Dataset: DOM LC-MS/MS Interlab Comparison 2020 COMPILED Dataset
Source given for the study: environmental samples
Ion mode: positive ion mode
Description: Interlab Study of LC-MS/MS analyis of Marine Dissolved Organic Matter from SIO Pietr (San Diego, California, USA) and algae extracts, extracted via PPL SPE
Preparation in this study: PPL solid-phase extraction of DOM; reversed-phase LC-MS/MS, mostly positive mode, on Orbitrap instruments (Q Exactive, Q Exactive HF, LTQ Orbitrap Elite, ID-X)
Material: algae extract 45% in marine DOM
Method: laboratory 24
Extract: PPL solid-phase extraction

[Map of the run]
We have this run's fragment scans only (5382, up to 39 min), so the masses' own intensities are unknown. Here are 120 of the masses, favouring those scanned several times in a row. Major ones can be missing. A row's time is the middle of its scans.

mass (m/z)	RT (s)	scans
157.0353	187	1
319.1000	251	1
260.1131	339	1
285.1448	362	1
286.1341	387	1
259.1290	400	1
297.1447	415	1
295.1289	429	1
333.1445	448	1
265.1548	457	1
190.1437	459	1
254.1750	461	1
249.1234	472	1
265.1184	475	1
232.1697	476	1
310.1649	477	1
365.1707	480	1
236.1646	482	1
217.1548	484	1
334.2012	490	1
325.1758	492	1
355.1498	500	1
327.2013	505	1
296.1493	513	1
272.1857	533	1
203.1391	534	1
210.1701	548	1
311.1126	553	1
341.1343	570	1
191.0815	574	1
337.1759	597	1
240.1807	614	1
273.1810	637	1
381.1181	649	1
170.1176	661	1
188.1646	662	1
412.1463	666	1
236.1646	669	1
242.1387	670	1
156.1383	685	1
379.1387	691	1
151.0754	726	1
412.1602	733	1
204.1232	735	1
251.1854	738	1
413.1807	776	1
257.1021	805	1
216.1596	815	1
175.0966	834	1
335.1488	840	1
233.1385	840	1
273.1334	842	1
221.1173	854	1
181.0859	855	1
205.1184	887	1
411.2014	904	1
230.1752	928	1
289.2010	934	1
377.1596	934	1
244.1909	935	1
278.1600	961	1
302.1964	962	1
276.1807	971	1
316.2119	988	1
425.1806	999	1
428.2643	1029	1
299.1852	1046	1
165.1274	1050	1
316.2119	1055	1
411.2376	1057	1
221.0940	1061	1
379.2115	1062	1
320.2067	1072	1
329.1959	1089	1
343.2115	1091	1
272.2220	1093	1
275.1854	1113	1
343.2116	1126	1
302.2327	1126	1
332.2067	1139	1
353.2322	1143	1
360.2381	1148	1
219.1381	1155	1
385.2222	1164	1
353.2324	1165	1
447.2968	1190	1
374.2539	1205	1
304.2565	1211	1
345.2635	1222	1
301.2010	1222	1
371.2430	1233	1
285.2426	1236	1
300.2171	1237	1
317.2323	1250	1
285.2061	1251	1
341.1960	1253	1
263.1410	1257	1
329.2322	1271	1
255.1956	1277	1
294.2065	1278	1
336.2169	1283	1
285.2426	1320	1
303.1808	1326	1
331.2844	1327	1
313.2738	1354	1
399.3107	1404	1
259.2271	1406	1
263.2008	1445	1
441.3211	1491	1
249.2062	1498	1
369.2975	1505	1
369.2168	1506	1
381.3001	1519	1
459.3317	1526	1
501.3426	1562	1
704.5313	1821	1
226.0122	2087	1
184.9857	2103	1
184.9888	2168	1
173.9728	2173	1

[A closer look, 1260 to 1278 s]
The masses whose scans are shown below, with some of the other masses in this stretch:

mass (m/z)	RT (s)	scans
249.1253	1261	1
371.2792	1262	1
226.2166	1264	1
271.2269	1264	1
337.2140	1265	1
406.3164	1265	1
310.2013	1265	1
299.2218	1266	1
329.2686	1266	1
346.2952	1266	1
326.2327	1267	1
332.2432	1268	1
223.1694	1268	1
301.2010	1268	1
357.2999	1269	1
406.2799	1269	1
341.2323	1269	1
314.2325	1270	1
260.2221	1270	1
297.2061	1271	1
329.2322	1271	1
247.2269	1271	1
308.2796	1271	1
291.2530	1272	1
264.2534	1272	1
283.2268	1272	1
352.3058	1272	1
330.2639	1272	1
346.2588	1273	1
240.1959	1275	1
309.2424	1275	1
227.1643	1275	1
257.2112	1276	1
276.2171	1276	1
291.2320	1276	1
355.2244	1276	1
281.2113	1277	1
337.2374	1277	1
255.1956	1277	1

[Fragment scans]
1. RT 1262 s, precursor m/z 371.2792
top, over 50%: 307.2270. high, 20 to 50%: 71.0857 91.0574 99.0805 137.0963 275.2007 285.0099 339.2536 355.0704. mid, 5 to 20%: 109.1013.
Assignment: C21H39O5+; most likely C21H38O5 as [M+H]+. No structure assigned. Confidence 0.90.
Peak assignments:
339.2536 C20H35O4+ loss of CH4O
307.2270 C19H31O3+
275.2007 C18H27O2+
137.0963 C9H13O+
109.1013 C8H13+
99.0805 C6H11O+
71.0857 C5H11+

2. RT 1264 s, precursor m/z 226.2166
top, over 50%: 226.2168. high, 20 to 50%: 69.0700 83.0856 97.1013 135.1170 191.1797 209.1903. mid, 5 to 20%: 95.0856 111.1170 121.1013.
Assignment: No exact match. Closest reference: FA 18:1 amide ([M+H]+ 282.2791), shifted by -56.0626 (-C4H8). (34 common, 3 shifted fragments) Formula C14H27NO, [M+H]+. Suggests C4H8 fewer (shorter chain).
Peak assignments:
226.2168 C14H28NO+ precursor
209.1903 C14H25O+ loss of NH3
191.1797 C14H23+ loss of H2O + NH3
121.1013 C9H13+
111.1170 C8H15+ loss of C6H13NO
97.1013 C7H13+ loss of C7H15NO
95.0856 C7H11+ loss of C7H17NO
83.0856 C6H11+ loss of C8H17NO
69.0700 C5H9+ loss of C9H19NO

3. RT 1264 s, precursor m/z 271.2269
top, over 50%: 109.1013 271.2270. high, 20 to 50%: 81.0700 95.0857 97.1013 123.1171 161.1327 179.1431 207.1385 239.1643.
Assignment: Ion formula probably C16H31O3+. Confidence 0.81.
Peak assignments:
271.2270 C16H31O3+ precursor
123.1171 C9H15+ loss of C7H16O3
109.1013 C8H13+ loss of C8H18O3
97.1013 C7H13+ loss of C9H18O3
95.0857 C7H11+ loss of C9H20O3
81.0700 C6H9+ loss of C10H22O3

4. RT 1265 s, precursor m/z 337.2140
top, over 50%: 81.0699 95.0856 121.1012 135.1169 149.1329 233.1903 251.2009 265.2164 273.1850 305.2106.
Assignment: Low-mass fragments fit 149.1329 C11H17+, 135.1169 C10H15+, 121.1012 C9H13+, 95.0856 C7H11+, 81.0699 C6H9+. Ranked ion formulas (unconfirmed): C16H34O5P+ 0.20. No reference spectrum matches.

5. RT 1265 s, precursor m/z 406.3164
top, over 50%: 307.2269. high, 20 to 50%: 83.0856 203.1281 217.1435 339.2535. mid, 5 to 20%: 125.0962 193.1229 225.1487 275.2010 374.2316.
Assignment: Ion formula probably C21H44NO6+. Confidence 0.76.
Peak assignments:
339.2535 C20H35O4+
307.2269 C19H31O3+
275.2010 C18H27O2+
217.1435 C11H21O4+ loss of C10H23NO2
203.1281 C10H19O4+
193.1229 C12H17O2+
125.0962 C8H13O+
83.0856 C6H11+
Possible structures for C21H40O6 [M+NH4]+ (probability):
dimethyl (9R,10R)-9-hydroxy-10-methoxyoctadecanedioate, COC(=O)CCCCCCCC(O)C(CCCCCCCC(=O)OC)OC, p=10%
none of these, p=90%

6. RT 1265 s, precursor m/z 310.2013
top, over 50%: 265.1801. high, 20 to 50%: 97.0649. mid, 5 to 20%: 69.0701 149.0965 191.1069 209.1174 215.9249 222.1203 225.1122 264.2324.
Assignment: The ion is C17H28NO4+. Confidence 0.99.
Peak assignments:
265.1801 C16H25O3+ loss of CH3NO
225.1122 C12H17O4+ loss of C5H11N
209.1174 C12H17O3+ loss of C5H11NO
191.1069 C12H15O2+ loss of C5H13NO2
149.0965 C10H13O+ loss of C7H15NO3
97.0649 C6H9O+
69.0701 C5H9+

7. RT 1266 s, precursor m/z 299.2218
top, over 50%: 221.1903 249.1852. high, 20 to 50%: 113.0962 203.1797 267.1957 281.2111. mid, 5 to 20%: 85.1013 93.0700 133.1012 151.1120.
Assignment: C17H31O4+; most likely C17H30O4 as [M+H]+. No structure assigned. Confidence 0.95.
Peak assignments:
281.2111 C17H29O3+ loss of H2O
267.1957 C16H27O3+ loss of CH4O
249.1852 C16H25O2+
221.1903 C15H25O+ loss of C2H6O3
203.1797 C15H23+
151.1120 C10H15O+ loss of C7H16O3
133.1012 C10H13+
113.0962 C7H13O+ loss of C10H18O3
93.0700 C7H9+
85.1013 C6H13+

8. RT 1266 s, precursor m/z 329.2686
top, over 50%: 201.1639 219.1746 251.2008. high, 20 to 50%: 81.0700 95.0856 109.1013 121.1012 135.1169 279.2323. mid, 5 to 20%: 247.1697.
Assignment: C19H37O4+; most likely C19H36O4 as [M+H]+. No structure assigned. Confidence 0.84.
Peak assignments:
279.2323 C18H31O2+
251.2008 C16H27O2+
135.1169 C10H15+
121.1012 C9H13+
109.1013 C8H13+
95.0856 C7H11+
81.0700 C6H9+

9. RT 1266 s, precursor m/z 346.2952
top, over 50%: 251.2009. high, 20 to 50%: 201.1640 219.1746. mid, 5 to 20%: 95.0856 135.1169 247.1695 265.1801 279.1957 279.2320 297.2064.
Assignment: Elutes with scan 8, and the two masses fit one molecule, C19H36O4, as [M+H]+ there and [M+NH4]+ here. The ion is then C19H40NO4+.
Peak assignments:
279.2320 C18H31O2+
251.2009 C16H27O2+
135.1169 C10H15+
95.0856 C7H11+

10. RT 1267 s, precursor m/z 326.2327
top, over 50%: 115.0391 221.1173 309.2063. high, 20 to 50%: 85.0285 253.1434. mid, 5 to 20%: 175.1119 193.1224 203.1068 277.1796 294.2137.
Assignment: Ion formula probably C18H32NO4+. Confidence 0.82.
Peak assignments:
309.2063 C18H29O4+ loss of NH3
277.1796 C17H25O3+
253.1434 C14H21O4+ loss of C4H11N
193.1224 C12H17O2+ loss of C6H15NO2
175.1119 C12H15O+
115.0391 C5H7O3+
85.0285 C4H5O2+

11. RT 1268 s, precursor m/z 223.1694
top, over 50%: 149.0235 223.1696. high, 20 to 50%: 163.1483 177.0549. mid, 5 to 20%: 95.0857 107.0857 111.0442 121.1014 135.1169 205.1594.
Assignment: The ion is C14H23O2+. Confidence 0.92.
Peak assignments:
223.1696 C14H23O2+ precursor
205.1594 C14H21O+ loss of H2O
163.1483 C12H19+ loss of C2H4O2
135.1169 C10H15+ loss of C4H8O2
121.1014 C9H13+ loss of C5H10O2
111.0442 C6H7O2+ loss of C8H16
107.0857 C8H11+ loss of C6H12O2
95.0857 C7H11+ loss of C7H12O2

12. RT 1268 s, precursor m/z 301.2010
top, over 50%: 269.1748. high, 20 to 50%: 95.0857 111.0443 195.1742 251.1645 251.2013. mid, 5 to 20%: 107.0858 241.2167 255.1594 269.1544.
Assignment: C16H29O5+; most likely C16H28O5 as [M+H]+. No structure assigned. Confidence 0.86.
Peak assignments:
269.1748 C15H25O4+ loss of CH4O
255.1594 C14H23O4+ loss of C2H6O
251.1645 C15H23O3+
195.1742 C13H23O+ loss of C3H6O4
111.0443 C6H7O2+ loss of C10H22O3
107.0858 C8H11+ loss of C8H18O5
95.0857 C7H11+

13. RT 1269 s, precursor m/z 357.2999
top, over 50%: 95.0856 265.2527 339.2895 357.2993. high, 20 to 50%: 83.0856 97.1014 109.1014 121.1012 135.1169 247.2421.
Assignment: C21H41O4+; most likely C21H40O4 as [M+H]+. No structure assigned. Confidence 0.85. Class: Glycerolipids.
Peak assignments:
357.2993 C21H41O4+ precursor
339.2895 C21H39O3+ loss of H2O
265.2527 C18H33O+ loss of C3H8O3
247.2421 C18H31+
135.1169 C10H15+
121.1012 C9H13+
109.1014 C8H13+
97.1014 C7H13+
95.0856 C7H11+
83.0856 C6H11+

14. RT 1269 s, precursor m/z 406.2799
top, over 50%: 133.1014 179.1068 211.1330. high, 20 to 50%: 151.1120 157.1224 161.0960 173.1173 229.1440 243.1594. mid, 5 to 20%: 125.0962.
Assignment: C20H40NO7+; most likely C20H36O7 as [M+NH4]+. No structure assigned. Confidence 0.94.
Peak assignments:
243.1594 C13H23O4+ loss of C7H17NO3
229.1440 C12H21O4+ loss of C8H19NO3
211.1330 C12H19O3+
179.1068 C11H15O2+
173.1173 C9H17O3+
161.0960 C11H13O+
157.1224 C9H17O2+
151.1120 C10H15O+
133.1014 C10H13+
125.0962 C8H13O+

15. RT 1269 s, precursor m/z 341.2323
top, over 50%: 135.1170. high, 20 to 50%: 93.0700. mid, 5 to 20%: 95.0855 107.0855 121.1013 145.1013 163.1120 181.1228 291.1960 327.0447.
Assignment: Ion formula probably C19H33O5+. Confidence 0.83.
Peak assignments:
291.1960 C18H27O3+
181.1228 C11H17O2+ loss of C8H16O3
163.1120 C11H15O+ loss of C8H18O4
145.1013 C11H13+
135.1170 C10H15+
121.1013 C9H13+
107.0855 C8H11+
95.0855 C7H11+
93.0700 C7H9+

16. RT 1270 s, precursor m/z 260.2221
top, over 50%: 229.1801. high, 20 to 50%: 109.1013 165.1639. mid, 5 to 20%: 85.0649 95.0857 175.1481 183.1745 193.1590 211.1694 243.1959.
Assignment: The ion is C14H30NO3+. Confidence 1.00. Class: Fatty Acyls.
Peak assignments:
243.1959 C14H27O3+ loss of NH3
229.1801 C13H25O3+ loss of CH5N
211.1694 C13H23O2+
193.1590 C13H21O+
183.1745 C12H23O+ loss of C2H7NO2
175.1481 C13H19+
165.1639 C12H21+
109.1013 C8H13+
95.0857 C7H11+
85.0649 C5H9O+ loss of C9H21NO2

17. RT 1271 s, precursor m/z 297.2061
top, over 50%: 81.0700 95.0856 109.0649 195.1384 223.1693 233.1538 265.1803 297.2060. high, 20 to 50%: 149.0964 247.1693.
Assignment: The ion is C17H29O4+. Confidence 0.94.
Peak assignments:
297.2060 C17H29O4+ precursor
265.1803 C16H25O3+ loss of CH4O
247.1693 C16H23O2+
233.1538 C15H21O2+
223.1693 C14H23O2+ loss of C3H6O2
195.1384 C12H19O2+ loss of C5H10O2
149.0964 C10H13O+ loss of C7H16O3
109.0649 C7H9O+ loss of C10H20O3
95.0856 C7H11+
81.0700 C6H9+

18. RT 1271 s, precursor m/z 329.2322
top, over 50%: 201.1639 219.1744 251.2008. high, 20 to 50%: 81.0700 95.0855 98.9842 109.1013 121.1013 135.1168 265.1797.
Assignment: C18H33O5+; most likely C18H32O5 as [M+H]+. No structure assigned. Confidence 0.88.
Peak assignments:
265.1797 C16H25O3+
251.2008 C16H27O2+ loss of C2H6O3
219.1744 C15H23O+
201.1639 C15H21+
135.1168 C10H15+ loss of C8H18O5
121.1013 C9H13+
109.1013 C8H13+
95.0855 C7H11+
81.0700 C6H9+

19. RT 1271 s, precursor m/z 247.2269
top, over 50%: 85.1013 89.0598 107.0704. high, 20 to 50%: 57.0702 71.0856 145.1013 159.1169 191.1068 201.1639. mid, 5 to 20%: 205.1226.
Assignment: C14H31O3+; most likely C14H30O3 as [M+H]+. No structure assigned. Confidence 0.81.
Peak assignments:
107.0704 C4H11O3+ loss of C10H20
85.1013 C6H13+ loss of C8H18O3
71.0856 C5H11+ loss of C9H20O3
57.0702 C4H9+ loss of C10H22O3
Possible structures for C14H30O3 [M+H]+ (probability):
2-(2-decoxyethoxy)ethanol, CCCCCCCCCCOCCOCCO, p=29%
2-[2-(8-methylnonoxy)ethoxy]ethanol, CC(C)CCCCCCCOCCOCCO, p=15%
2-[2-(7-methylnonoxy)ethoxy]ethanol, CCC(C)CCCCCCOCCOCCO, p=13%
none of these, p=43%

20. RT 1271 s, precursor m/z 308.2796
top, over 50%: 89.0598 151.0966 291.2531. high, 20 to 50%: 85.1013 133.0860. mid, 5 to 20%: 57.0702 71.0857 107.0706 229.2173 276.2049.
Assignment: C16H38NO4+; most likely C16H34O4 as [M+NH4]+. No structure assigned. Confidence 0.95. Class: Organooxygen compounds.
Peak assignments:
291.2531 C16H35O4+ loss of NH3
229.2173 C14H29O2+
151.0966 C6H15O4+ loss of C10H23N
107.0706 C4H11O3+
85.1013 C6H13+
71.0857 C5H11+
57.0702 C4H9+
Possible structures for C16H34O4 [M+NH4]+ (probability):
2-[2-(2-decoxyethoxy)ethoxy]ethanol, CCCCCCCCCCOCCOCCOCCO, p=49%
2-[2-[2-(8-methylnonoxy)ethoxy]ethoxy]ethanol, CC(C)CCCCCCCOCCOCCOCCO, p=14%
2-[2-[2-(3-methylnonoxy)ethoxy]ethoxy]ethanol, CCCCCCC(C)CCOCCOCCOCCO, p=6%
2-[2-[2-(7-methylnonoxy)ethoxy]ethoxy]ethanol, CCC(C)CCCCCCOCCOCCOCCO, p=4%
none of these, p=27%

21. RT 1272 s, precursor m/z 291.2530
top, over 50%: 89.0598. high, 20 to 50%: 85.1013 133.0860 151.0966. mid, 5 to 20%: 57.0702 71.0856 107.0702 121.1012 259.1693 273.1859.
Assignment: Elutes with scan 20, and together they fit one molecule, C16H34O4, as [M+NH4]+ there and [M+H]+ here. [M+H]+ of C16H34O4; a weak lead is 2-[2-(2-decoxyethoxy)ethoxy]ethanol, CCCCCCCCCCOCCOCCOCCO or something close to it. This scan alone may not settle the call. Confidence 0.63.
Peak assignments:
151.0966 C6H15O4+ loss of C10H20
121.1012 C9H13+
107.0702 C4H11O3+ loss of C12H24O
85.1013 C6H13+
71.0856 C5H11+
57.0702 C4H9+

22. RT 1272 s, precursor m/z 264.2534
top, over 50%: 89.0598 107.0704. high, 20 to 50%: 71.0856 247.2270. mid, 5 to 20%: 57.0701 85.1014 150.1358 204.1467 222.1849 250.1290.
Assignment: Appears at about the same time as scan 19, and the two masses fit one molecule, C14H30O3, as [M+H]+ there and [M+NH4]+ here. The ion is then C14H34NO3+.
Peak assignments:
247.2270 C14H31O3+ loss of NH3
107.0704 C4H11O3+ loss of C10H23N
85.1014 C6H13+
71.0856 C5H11+
57.0701 C4H9+
Possible structures for C14H30O3 [M+NH4]+ (probability):
2-(2-decoxyethoxy)ethanol, CCCCCCCCCCOCCOCCO, p=42%
2-[2-(8-methylnonoxy)ethoxy]ethanol, CC(C)CCCCCCCOCCOCCO, p=5%
2-[2-(3-methylnonoxy)ethoxy]ethanol, CCCCCCC(C)CCOCCOCCO, p=4%
2-[2-(7-methylnonoxy)ethoxy]ethanol, CCC(C)CCCCCCOCCOCCO, p=3%
none of these, p=46%

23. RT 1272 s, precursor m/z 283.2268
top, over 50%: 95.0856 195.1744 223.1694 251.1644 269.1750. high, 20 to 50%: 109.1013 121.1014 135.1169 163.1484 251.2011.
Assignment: The ion is C17H31O3+. Confidence 0.99.
Peak assignments:
251.2011 C16H27O2+ loss of CH4O
223.1694 C14H23O2+ loss of C3H8O
195.1744 C13H23O+ loss of C4H8O2
163.1484 C12H19+ loss of C5H12O3
135.1169 C10H15+ loss of C7H16O3
121.1014 C9H13+ loss of C8H18O3
109.1013 C8H13+ loss of C9H18O3
95.0856 C7H11+ loss of C10H20O3

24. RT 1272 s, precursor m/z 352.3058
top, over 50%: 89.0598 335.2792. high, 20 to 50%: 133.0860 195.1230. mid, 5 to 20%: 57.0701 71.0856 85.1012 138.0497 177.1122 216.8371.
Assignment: C18H42NO5+; most likely C18H38O5 as [M+NH4]+. No structure assigned. Confidence 0.96. Class: Organooxygen compounds.
Peak assignments:
335.2792 C18H39O5+ loss of NH3
195.1230 C8H19O5+ loss of C10H23N
85.1012 C6H13+
71.0856 C5H11+
57.0701 C4H9+
Possible structures for C18H38O5 [M+NH4]+ (probability):
2-[2-[2-(2-decoxyethoxy)ethoxy]ethoxy]ethanol, CCCCCCCCCCOCCOCCOCCOCCO, p=37%
2-[2-[2-[2-(8-methylnonoxy)ethoxy]ethoxy]ethoxy]ethanol, CC(C)CCCCCCCOCCOCCOCCOCCO, p=5%
none of these, p=58%

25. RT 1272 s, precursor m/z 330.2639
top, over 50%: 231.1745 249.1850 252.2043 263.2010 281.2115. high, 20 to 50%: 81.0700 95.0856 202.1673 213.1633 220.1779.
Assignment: C18H36NO4+; most likely C18H32O4 as [M+NH4]+. No structure assigned. Confidence 0.98.
Peak assignments:
281.2115 C17H29O3+
263.2010 C17H27O2+
249.1850 C16H25O2+
231.1745 C16H23O+
213.1633 C16H21+
95.0856 C7H11+
81.0700 C6H9+

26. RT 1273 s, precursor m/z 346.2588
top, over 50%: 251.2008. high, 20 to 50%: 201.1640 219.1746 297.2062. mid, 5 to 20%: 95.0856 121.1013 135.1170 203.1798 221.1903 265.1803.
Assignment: Elutes with scan 18, and together they fit one molecule, C18H32O5, as [M+H]+ there and [M+NH4]+ here. That would make the ion C18H36NO5+.
Peak assignments:
297.2062 C17H29O4+
265.1803 C16H25O3+
251.2008 C16H27O2+
221.1903 C15H25O+
219.1746 C15H23O+
203.1798 C15H23+
201.1640 C15H21+
135.1170 C10H15+
121.1013 C9H13+
95.0856 C7H11+

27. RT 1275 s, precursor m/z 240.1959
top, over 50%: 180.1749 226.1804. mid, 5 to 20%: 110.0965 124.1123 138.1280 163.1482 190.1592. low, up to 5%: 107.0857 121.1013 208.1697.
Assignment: The ion is C14H26NO2+. Confidence 0.99.
Peak assignments:
226.1804 C13H24NO2+ loss of CH2
208.1697 C13H22NO+ loss of CH4O
190.1592 C13H20N+
180.1749 C12H22N+ loss of C2H4O2
163.1482 C12H19+ loss of C2H7NO2
138.1280 C9H16N+ loss of C5H10O2
124.1123 C8H14N+ loss of C6H12O2
121.1013 C9H13+ loss of C5H13NO2
110.0965 C7H12N+ loss of C7H14O2
107.0857 C8H11+ loss of C6H15NO2

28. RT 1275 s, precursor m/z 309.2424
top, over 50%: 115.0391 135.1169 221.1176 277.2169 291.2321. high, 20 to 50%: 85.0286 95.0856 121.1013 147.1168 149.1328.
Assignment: The ion is C19H33O3+. This ion alone may not settle the call. Confidence 0.93.
Peak assignments:
291.2321 C19H31O2+ loss of H2O
277.2169 C18H29O2+ loss of CH4O
149.1328 C11H17+ loss of C8H16O3
147.1168 C11H15+ loss of C8H18O3
135.1169 C10H15+ loss of C9H18O3
121.1013 C9H13+ loss of C10H20O3
115.0391 C5H7O3+ loss of C14H26
95.0856 C7H11+
85.0286 C4H5O2+

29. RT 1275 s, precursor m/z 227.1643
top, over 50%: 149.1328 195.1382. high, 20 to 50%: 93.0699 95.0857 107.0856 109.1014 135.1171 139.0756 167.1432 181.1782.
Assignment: C13H23O3+; most likely C13H22O3 as [M+H]+. No structure assigned. Confidence 0.77.
Peak assignments:
195.1382 C12H19O2+ loss of CH4O
167.1432 C11H19O+ loss of C2H4O2
149.1328 C11H17+ loss of C2H6O3
139.0756 C8H11O2+ loss of C5H12O
135.1171 C10H15+ loss of C3H8O3
109.1014 C8H13+ loss of C5H10O3
107.0856 C8H11+ loss of C5H12O3
95.0857 C7H11+ loss of C6H12O3
93.0699 C7H9+ loss of C6H14O3

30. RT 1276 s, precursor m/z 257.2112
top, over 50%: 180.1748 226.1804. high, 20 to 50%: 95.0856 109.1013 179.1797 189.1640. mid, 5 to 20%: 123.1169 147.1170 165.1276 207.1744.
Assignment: C15H29O3+; most likely C15H28O3 as [M+H]+. No structure assigned.

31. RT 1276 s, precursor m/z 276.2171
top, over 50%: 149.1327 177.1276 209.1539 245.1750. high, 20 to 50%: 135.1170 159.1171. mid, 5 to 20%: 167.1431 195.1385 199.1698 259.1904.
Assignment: C14H30NO4+; most likely C14H26O4 as [M+NH4]+. No structure assigned. Confidence 0.99. Class: Fatty Acyls.
Peak assignments:
259.1904 C14H27O4+ loss of NH3
245.1750 C13H25O4+ loss of CH5N
209.1539 C13H21O2+
199.1698 C12H23O2+ loss of C2H7NO2
195.1385 C12H19O2+
177.1276 C12H17O+
167.1431 C11H19O+
159.1171 C12H15+
149.1327 C11H17+
135.1170 C10H15+

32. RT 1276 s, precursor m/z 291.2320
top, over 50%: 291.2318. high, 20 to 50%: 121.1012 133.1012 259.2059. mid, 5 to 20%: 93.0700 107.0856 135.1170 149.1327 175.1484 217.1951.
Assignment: The ion is C19H31O2+. Confidence 1.00.
Peak assignments:
291.2318 C19H31O2+ precursor
259.2059 C18H27O+ loss of CH4O
217.1951 C16H25+ loss of C3H6O2
175.1484 C13H19+ loss of C6H12O2
149.1327 C11H17+ loss of C8H14O2
135.1170 C10H15+ loss of C9H16O2
133.1012 C10H13+ loss of C9H18O2
121.1012 C9H13+ loss of C10H18O2
107.0856 C8H11+ loss of C11H20O2
93.0700 C7H9+ loss of C12H22O2

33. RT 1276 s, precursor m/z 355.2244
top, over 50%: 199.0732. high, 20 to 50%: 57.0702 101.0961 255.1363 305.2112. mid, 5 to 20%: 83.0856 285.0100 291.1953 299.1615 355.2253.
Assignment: C16H36O6P+; most likely C16H35O6P as [M+H]+. No structure assigned. Confidence 0.83.
Peak assignments:
355.2253 C16H36O6P+ precursor
299.1615 C12H28O6P+ loss of C4H8
255.1363 C10H24O5P+ loss of C6H12O
199.0732 C6H16O5P+ loss of C10H20O
101.0961 C6H13O+
83.0856 C6H11+
57.0702 C4H9+
Possible structures for C16H35O6P [M+H]+ (probability):
CCCCOCCOP(=O)(OCCCC)OCCOCCCC (in silico), p=17%
none of these, p=83%

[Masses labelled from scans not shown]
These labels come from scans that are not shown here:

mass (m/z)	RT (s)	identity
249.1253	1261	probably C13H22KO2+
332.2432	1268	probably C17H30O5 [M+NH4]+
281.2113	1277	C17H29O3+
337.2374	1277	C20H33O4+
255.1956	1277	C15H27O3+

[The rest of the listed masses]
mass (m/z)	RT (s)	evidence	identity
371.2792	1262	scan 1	probably C21H38O5 [M+H]+
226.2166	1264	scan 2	probably C14H27NO [M+H]+
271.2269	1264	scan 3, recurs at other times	tentatively C16H31O3+ (perhaps background, or a peak's tail)
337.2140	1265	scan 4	no label
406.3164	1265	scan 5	tentatively C21H44NO6+
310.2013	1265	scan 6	C17H28NO4+
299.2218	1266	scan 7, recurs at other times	probably C17H30O4 [M+H]+ (perhaps background, or a peak's tail)
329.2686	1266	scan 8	probably C19H36O4 [M+H]+
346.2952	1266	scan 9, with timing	probably [M+NH4]+ of the molecule that gives 329.2686 (C19H36O4)
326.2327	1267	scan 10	tentatively C18H32NO4+
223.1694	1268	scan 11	C14H23O2+
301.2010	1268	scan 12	probably C16H28O5 [M+H]+
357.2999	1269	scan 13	probably C21H40O4 [M+H]+
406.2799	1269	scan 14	probably C20H36O7 [M+NH4]+
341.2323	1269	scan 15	tentatively C19H33O5+
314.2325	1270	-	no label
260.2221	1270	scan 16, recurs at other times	C14H30NO3+ (perhaps background, or a peak's tail)
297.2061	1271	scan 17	C17H29O4+
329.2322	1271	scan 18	probably C18H32O5 [M+H]+
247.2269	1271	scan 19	probably C14H30O3 [M+H]+
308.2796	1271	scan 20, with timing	probably [M+NH4]+ of the molecule that gives 291.2530 (tentatively 2-[2-(2-decoxyethoxy)ethoxy]ethanol or an isomer), usually a lab contaminant
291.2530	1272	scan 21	tentatively 2-[2-(2-decoxyethoxy)ethoxy]ethanol or an isomer, C16H34O4 [M+H]+, usually a lab contaminant
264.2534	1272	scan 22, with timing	probably [M+NH4]+ of the molecule that gives 247.2269 (C14H30O3)
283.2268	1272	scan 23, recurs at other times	C17H31O3+ (perhaps background, or a peak's tail)
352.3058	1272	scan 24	probably C18H38O5 [M+NH4]+
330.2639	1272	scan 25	probably C18H32O4 [M+NH4]+
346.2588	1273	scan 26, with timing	probably [M+NH4]+ of the molecule that gives 329.2322 (C18H32O5)
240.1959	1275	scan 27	C14H26NO2+
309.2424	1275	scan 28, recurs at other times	probably C19H33O3+ (perhaps background, or a peak's tail)
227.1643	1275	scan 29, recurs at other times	probably C13H22O3 [M+H]+ (perhaps background, or a peak's tail)
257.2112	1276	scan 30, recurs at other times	probably C15H28O3 [M+H]+ (perhaps background, or a peak's tail)
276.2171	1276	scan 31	probably C14H26O4 [M+NH4]+
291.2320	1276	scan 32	C19H31O2+
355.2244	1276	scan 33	probably C16H35O6P [M+H]+

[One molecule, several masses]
- At 1266 s, 2 masses probably come from one molecule, C19H36O4: 329.2686 [M+H]+ and 346.2952 [M+NH4]+.
- At 1271 s, 2 masses probably come from one molecule, C18H32O5: 329.2322 [M+H]+ and 346.2588 [M+NH4]+.
- At 1271 s, 2 masses probably come from one molecule, C14H30O3: 247.2269 [M+H]+ and 264.2534 [M+NH4]+.
- At 1272 s, 2 masses probably come from one molecule, tentatively 2-[2-(2-decoxyethoxy)ethoxy]ethanol or an isomer (C16H34O4), usually a lab contaminant: 291.2530 [M+H]+ and 308.2796 [M+NH4]+.